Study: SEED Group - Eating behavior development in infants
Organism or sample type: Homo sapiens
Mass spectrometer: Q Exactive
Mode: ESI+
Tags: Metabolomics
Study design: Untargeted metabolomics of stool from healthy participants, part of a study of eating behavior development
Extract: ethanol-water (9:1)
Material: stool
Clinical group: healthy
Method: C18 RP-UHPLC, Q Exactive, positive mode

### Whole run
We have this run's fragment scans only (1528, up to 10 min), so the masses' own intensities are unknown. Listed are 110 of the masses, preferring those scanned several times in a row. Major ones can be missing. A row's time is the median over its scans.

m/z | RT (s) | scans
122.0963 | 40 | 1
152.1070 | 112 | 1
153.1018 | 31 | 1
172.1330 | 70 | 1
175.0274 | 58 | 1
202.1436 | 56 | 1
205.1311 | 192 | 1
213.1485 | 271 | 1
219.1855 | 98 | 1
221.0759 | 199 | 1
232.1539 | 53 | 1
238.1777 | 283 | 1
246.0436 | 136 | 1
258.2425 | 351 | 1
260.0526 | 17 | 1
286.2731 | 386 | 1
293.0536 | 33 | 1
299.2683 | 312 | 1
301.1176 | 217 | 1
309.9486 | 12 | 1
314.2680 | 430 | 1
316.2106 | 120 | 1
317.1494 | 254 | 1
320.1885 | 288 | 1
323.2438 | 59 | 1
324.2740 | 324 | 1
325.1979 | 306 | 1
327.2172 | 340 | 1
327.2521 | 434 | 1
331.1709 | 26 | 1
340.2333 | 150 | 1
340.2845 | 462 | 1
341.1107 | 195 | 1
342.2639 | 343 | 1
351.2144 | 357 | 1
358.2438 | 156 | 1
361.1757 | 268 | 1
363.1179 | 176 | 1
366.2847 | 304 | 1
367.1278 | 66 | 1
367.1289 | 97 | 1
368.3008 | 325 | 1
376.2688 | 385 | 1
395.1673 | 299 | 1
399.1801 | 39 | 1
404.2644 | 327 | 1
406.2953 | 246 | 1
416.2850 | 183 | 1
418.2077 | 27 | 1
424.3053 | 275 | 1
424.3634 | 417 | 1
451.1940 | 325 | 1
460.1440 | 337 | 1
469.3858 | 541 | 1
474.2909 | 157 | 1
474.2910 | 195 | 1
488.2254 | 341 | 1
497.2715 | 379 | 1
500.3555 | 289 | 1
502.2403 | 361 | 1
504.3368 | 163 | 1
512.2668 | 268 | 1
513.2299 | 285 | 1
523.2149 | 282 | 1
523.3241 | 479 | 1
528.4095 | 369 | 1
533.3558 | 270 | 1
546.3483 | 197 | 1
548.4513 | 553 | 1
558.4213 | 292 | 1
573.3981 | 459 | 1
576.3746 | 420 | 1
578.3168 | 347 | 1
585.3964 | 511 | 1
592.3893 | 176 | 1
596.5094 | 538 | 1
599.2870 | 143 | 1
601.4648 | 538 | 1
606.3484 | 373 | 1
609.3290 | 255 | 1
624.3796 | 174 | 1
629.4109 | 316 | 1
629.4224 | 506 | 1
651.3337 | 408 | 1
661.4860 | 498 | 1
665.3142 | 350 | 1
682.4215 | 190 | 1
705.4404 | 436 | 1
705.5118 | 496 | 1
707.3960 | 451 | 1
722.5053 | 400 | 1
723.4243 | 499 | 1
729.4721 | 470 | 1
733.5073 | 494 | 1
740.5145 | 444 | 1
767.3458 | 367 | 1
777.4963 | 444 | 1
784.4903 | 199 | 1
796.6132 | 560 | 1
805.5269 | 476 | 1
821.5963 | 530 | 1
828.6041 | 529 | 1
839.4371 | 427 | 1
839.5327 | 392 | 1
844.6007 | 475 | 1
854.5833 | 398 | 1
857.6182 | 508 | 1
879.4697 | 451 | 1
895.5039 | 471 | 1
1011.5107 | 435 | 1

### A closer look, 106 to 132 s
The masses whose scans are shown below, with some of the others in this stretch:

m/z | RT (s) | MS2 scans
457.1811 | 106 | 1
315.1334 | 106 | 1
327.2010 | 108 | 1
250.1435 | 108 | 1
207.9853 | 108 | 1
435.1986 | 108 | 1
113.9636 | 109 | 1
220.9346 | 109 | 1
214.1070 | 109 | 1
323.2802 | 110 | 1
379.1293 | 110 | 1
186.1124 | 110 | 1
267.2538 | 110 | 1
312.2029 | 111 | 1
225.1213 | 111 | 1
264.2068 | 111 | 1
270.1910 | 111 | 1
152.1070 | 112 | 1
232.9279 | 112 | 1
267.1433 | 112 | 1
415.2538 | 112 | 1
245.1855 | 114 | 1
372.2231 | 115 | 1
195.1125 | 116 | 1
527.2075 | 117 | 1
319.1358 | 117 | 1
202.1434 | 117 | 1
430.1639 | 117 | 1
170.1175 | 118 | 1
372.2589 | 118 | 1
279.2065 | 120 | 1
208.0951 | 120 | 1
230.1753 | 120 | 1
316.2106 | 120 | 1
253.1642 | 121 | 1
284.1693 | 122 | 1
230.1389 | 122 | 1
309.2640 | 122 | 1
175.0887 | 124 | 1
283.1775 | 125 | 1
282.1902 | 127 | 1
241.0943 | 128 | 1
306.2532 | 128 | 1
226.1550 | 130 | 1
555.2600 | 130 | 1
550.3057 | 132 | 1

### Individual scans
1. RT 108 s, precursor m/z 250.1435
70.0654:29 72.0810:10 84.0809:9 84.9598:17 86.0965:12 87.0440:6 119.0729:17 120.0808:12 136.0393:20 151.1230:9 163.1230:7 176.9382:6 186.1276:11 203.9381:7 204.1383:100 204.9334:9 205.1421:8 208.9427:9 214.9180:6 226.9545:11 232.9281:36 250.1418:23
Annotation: Composition C14H20NO3+; not identified further. (p = 0.99).
Annotated peaks: 70.0654 C4H8N+ | 72.0810 C4H10N+ | 84.0809 C5H10N+ | 86.0965 C5H12N+ | 87.0440 C4H7O2+ | 119.0729 C8H9N+• | 120.0808 C8H10N+ | 136.0393 C7H6NO2+ | 186.1276 C13H16N+ (loss of CH2O2 + H2O) | 204.1383 C13H18NO+ (loss of CH2O2) | 250.1418 C14H20NO3+ precursor

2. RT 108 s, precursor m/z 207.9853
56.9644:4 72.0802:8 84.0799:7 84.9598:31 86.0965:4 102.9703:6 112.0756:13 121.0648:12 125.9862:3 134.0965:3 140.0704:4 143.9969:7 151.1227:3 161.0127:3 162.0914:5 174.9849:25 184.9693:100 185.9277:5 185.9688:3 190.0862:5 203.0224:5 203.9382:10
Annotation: Probably not a sample metabolite as such: calcium adduct ion, CaC6H6N3OS+. (p = 0.63)

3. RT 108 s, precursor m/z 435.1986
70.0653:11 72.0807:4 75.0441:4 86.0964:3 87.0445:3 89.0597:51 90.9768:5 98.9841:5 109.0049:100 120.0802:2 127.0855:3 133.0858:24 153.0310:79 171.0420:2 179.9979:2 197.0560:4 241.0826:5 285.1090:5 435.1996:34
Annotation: Low-mass fragments fit 89.0597 C4H9O2+, 70.0653 C4H8N+.

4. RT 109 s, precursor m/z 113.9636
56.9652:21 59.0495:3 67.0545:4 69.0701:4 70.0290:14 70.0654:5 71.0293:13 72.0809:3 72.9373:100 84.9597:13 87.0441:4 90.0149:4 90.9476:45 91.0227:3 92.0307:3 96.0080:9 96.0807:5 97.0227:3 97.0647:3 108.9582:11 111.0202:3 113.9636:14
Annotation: Probably not a sample metabolite as such: iron adduct ion, FeC2H4NO+. (p = 0.97)

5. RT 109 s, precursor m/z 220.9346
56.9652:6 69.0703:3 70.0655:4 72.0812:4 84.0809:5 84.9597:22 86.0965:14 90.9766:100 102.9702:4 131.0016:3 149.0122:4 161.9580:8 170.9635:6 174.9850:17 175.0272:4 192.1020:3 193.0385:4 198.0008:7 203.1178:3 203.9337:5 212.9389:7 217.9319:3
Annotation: Reads as inorganic or metal-containing ion. This scan alone may not settle the call. (p = 0.78)

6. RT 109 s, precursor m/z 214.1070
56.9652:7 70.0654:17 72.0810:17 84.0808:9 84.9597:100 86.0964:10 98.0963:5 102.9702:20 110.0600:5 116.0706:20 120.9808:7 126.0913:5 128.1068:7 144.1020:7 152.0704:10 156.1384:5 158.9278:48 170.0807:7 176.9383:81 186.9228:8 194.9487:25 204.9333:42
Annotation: Tentative composition C10H16NO4+. This scan alone may not settle the call. Much of the strong signal is not assigned to this ion.

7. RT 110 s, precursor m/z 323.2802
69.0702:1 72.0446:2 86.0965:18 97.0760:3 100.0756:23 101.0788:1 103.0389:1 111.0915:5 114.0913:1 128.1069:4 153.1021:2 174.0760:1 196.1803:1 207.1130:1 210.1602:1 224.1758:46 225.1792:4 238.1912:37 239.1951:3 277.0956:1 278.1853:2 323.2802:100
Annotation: Tentative composition C18H35N4O+. (p = 0.59).
Annotated peaks: 72.0446 C3H6NO+ | 86.0965 C5H12N+ | 97.0760 C5H9N2+ | 100.0756 C5H10NO+ | 111.0915 C6H11N2+ | 128.1069 C7H14NO+ | 153.1021 C8H13N2O+ | 224.1758 C12H22N3O+ (loss of C6H13N) | 238.1912 C13H24N3O+ (loss of C5H11N) | 323.2802 C18H35N4O+ precursor

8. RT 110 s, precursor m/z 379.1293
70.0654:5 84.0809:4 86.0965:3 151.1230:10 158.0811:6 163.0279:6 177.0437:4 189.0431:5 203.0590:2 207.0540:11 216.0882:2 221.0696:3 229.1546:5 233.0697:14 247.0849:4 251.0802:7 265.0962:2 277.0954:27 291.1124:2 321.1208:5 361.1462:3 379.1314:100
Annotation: Reads as metal adduct ion. (p = 0.52)

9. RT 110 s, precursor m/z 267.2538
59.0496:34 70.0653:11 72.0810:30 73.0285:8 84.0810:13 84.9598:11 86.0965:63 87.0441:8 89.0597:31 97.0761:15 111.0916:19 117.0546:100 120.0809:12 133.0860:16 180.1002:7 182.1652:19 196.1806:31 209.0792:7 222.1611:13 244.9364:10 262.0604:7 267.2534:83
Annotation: Composition C15H31N4+; not identified further. This scan alone may not settle the call.

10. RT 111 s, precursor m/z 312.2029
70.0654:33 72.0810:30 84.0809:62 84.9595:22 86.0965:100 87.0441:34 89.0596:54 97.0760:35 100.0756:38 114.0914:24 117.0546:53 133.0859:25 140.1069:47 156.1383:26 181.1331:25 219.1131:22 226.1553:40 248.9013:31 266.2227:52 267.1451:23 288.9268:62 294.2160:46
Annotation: Tentative composition C13H30NO7+. This scan alone may not settle the call. (p = 0.84).
Annotated peaks: 87.0441 C4H7O2+ | 89.0596 C4H9O2+ | 117.0546 C5H9O3+ | 156.1383 C9H18NO+

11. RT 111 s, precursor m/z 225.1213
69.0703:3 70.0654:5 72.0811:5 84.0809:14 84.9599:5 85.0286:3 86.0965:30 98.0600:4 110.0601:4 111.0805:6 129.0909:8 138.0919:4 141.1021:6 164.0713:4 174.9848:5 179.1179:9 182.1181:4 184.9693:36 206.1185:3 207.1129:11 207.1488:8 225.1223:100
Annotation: Tentative composition C9H18N2NaO3+. Another ion of the same compound would help confirm this. (p = 0.78).
Annotated peaks: 69.0703 C5H9+ | 70.0654 C4H8N+ | 72.0811 C4H10N+ | 84.0809 C5H10N+ | 85.0286 C4H5O2+ | 86.0965 C5H12N+ | 98.0600 C5H8NO+ | 110.0601 C6H8NO+ | 111.0805 C7H11O+ | 129.0909 C7H13O2+ (loss of C2H5N2NaO) | 138.0919 C8H12NO+ | 141.1021 C7H13N2O+ (loss of C2H5NaO2) | 225.1223 C9H18N2NaO3+ precursor

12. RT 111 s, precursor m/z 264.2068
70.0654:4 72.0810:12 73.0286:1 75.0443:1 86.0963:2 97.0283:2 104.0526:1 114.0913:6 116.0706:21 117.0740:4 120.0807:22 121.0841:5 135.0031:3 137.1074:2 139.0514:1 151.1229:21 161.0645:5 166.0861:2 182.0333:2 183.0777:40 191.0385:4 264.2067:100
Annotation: Low-mass fragments fit 151.1229 C9H15N2+, 120.0807 C8H10N+, 114.0913 C6H12NO+, 86.0963 C5H12N+, 72.0810 C4H10N+, 70.0654 C4H8N+.

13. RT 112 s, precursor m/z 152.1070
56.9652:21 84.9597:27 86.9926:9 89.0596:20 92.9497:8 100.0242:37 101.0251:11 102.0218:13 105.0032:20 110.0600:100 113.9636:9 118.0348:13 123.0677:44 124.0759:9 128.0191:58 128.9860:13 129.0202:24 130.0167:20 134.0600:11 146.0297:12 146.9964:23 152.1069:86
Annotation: Tentative composition C9H14NO+.

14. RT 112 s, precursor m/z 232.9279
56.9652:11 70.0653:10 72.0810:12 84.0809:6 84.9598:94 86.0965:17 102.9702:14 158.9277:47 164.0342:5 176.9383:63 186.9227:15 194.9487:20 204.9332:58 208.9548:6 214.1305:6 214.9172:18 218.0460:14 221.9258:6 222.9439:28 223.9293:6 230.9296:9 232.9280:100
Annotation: Reads as inorganic or metal-containing ion. (p = 0.80)

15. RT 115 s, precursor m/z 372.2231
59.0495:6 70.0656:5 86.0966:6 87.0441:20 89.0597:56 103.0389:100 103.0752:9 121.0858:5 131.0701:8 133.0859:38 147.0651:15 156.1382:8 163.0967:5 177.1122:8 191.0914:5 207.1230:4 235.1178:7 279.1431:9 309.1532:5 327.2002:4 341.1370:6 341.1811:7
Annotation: Ion C15H34NO9+, likely [M+NH4]+ of C15H30O9; structure open. (p = 0.85).
Annotated peaks: 59.0495 C3H7O+ | 87.0441 C4H7O2+ | 89.0597 C4H9O2+ | 103.0389 C4H7O3+ | 103.0752 C5H11O2+ | 121.0858 C5H13O3+ | 131.0701 C6H11O3+ | 147.0651 C6H11O4+ | 156.1382 C9H18NO+ | 163.0967 C7H15O4+ | 177.1122 C8H17O4+ | 191.0914 C8H15O5+ | 279.1431 C12H23O7+ | 309.1532 C13H25O8+ | 341.1811 C14H29O9+ (loss of CH5N)
Possible structures for C15H30O9 [M+NH4]+ (probability): O=C(O)CCOCCOCCOCCOCCOCCOCCO: 14% | COC(=O)COCCOCCOCCOCCOCCOCCO: 8% | O=COCCOCCOCCOCCOCCOCCOCCO (in silico): 5% | something else: 73%

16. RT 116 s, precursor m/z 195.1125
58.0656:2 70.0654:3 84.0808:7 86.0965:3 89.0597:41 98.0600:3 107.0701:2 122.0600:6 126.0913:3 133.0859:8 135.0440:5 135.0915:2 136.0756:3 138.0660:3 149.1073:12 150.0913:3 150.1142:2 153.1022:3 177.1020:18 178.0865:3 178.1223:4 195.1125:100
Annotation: Composition C10H15N2O2+; not identified further. (p = 0.98).
Annotated peaks: 58.0656 C3H8N+ | 70.0654 C4H8N+ | 84.0808 C5H10N+ | 86.0965 C5H12N+ | 98.0600 C5H8NO+ (loss of C5H7NO) | 122.0600 C7H8NO+ (loss of C3H7NO) | 126.0913 C7H12NO+ (loss of C3H3NO) | 135.0440 C8H7O2+ (loss of C2H8N2) | 136.0756 C8H10NO+ (loss of C2H5NO) | 149.1073 C9H13N2+ (loss of CH2O2) | 150.0913 C9H12NO+ (loss of CH3NO) | 153.1022 C8H13N2O+ (loss of C2H2O) | 177.1020 C10H13N2O+ (loss of H2O) | 178.0865 C10H12NO2+ (loss of NH3) | 195.1125 C10H15N2O2+ precursor

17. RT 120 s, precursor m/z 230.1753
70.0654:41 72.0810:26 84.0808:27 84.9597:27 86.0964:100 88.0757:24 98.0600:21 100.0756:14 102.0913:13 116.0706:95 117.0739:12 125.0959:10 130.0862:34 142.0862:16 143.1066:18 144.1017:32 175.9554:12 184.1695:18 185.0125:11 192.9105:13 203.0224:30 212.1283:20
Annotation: Ion C12H24NO3+, likely [M+H]+ of C12H23NO3; structure open. (p = 0.92).
Annotated peaks: 70.0654 C4H8N+ | 72.0810 C4H10N+ | 84.0808 C5H10N+ | 86.0964 C5H12N+ | 88.0757 C4H10NO+ | 98.0600 C5H8NO+ | 100.0756 C5H10NO+ | 102.0913 C5H12NO+ | 116.0706 C5H10NO2+ | 125.0959 C8H13O+ | 130.0862 C6H12NO2+ | 142.0862 C7H12NO2+ (loss of C5H12O) | 143.1066 C8H15O2+ (loss of C4H9NO) | 144.1017 C7H14NO2+ (loss of C5H10O) | 184.1695 C11H22NO+ (loss of CH2O2)

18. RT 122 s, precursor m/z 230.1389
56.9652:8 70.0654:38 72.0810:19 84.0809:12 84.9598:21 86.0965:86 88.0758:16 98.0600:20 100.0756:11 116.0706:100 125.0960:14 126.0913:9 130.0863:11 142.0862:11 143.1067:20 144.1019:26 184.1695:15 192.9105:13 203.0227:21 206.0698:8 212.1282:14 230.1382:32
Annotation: Ion C11H20NO4+, likely [M+H]+ of C11H19NO4; structure open. (p = 0.92).
Annotated peaks: 70.0654 C4H8N+ | 72.0810 C4H10N+ | 84.0809 C5H10N+ | 86.0965 C5H12N+ | 88.0758 C4H10NO+ | 98.0600 C5H8NO+ | 100.0756 C5H10NO+ | 116.0706 C5H10NO2+ | 125.0960 C8H13O+ | 126.0913 C7H12NO+ | 130.0863 C6H12NO2+ | 142.0862 C7H12NO2+ (loss of C4H8O2) | 143.1067 C8H15O2+ (loss of C3H5NO2) | 144.1019 C7H14NO2+ (loss of C4H6O2) | 212.1282 C11H18NO3+ (loss of H2O) | 230.1382 C11H20NO4+ precursor

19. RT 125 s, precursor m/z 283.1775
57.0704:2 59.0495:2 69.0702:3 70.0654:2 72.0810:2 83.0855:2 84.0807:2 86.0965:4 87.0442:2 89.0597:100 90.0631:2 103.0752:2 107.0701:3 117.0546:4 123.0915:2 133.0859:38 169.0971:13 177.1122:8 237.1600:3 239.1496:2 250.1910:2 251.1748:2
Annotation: Low-mass fragments fit 169.0971 C8H13N2O2+, 89.0597 C4H9O2+.

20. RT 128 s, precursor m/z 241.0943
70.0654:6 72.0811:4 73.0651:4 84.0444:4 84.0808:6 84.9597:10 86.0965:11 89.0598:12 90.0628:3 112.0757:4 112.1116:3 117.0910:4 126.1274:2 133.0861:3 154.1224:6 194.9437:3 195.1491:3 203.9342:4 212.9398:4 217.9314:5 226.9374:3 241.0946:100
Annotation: Composition C12H14N2NaO2+; not identified further. Another ion of the same compound would help confirm this.

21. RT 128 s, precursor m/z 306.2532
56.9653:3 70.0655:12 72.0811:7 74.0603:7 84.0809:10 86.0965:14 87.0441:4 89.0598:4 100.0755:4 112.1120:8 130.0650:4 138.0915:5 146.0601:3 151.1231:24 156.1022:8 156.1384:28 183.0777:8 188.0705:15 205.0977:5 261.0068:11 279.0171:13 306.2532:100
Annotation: Low-mass fragments fit 156.1384 C9H18NO+, 151.1231 C9H15N2+, 138.0915 C8H12NO+, 112.1120 C7H14N+, 100.0755 C5H10NO+, 89.0598 C4H9O2+, 87.0441 C4H7O2+, 86.0965 C5H12N+, 84.0809 C5H10N+, 74.0603 C3H8NO+, 72.0811 C4H10N+, 70.0655 C4H8N+.

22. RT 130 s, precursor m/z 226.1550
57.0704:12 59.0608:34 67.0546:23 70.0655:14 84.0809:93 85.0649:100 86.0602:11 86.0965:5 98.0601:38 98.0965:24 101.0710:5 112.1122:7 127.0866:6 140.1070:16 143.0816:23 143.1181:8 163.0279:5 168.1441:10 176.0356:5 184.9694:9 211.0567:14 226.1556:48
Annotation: Tentative composition C11H20N3O2+. (p = 0.53).
Annotated peaks: 57.0704 C4H9+ | 59.0608 C2H7N2+ | 67.0546 C5H7+ | 70.0655 C4H8N+ | 84.0809 C5H10N+ | 85.0649 C5H9O+ | 86.0602 C4H8NO+ | 86.0965 C5H12N+ | 98.0601 C5H8NO+ | 98.0965 C6H12N+ | 101.0710 C4H9N2O+ | 112.1122 C7H14N+ | 127.0866 C6H11N2O+ (loss of C5H9NO) | 140.1070 C8H14NO+ (loss of C3H6N2O) | 143.0816 C6H11N2O2+ (loss of C5H9N) | 143.1181 C7H15N2O+ (loss of C4H5NO) | 226.1556 C11H20N3O2+ precursor

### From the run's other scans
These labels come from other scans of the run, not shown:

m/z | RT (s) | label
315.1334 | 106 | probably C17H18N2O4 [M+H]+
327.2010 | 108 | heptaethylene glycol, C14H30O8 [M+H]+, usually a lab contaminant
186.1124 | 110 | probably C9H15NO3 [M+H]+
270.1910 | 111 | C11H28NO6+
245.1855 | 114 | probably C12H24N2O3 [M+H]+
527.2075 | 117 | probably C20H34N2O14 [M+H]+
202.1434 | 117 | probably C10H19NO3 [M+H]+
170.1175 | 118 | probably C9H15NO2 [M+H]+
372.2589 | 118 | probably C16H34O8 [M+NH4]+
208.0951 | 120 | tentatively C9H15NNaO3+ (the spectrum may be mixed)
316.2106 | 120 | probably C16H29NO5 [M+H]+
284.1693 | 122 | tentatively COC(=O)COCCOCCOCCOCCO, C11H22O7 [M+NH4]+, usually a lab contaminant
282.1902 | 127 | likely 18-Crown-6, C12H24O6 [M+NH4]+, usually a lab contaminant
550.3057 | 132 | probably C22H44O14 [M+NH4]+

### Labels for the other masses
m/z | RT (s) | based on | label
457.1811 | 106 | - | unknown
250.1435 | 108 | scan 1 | C14H20NO3+
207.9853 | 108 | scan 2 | probably a calcium adduct ion
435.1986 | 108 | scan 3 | unknown
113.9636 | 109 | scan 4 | probably an iron adduct ion
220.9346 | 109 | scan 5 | probably an inorganic or metal-containing ion
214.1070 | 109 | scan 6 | tentatively C10H16NO4+ (the spectrum may be mixed)
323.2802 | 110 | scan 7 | tentatively C18H35N4O+
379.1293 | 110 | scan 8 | probably a metal adduct ion
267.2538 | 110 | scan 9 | probably C15H31N4+
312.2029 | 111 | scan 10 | tentatively C13H30NO7+
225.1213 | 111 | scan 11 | tentatively C9H18N2NaO3+
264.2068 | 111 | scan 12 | unknown
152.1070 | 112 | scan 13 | tentatively C9H14NO+
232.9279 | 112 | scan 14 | probably an inorganic or metal-containing ion
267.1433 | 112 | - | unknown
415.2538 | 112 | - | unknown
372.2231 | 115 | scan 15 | probably C15H30O9 [M+NH4]+
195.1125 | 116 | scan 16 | C10H15N2O2+
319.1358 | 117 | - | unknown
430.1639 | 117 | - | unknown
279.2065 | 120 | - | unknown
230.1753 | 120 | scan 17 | probably C12H23NO3 [M+H]+
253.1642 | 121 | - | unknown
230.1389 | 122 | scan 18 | probably C11H19NO4 [M+H]+
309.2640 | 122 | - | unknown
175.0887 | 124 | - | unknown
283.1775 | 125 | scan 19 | unknown
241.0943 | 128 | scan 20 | probably C12H14N2NaO2+
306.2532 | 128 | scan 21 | unknown
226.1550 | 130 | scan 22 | tentatively C11H20N3O2+
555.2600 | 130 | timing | probably [M+Na]+ of the molecule that gives 550.3057 (C22H44O14)

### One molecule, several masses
- At 132 s, 2 masses probably come from one molecule, C22H44O14: 550.3057 [M+NH4]+ and 555.2600 [M+Na]+.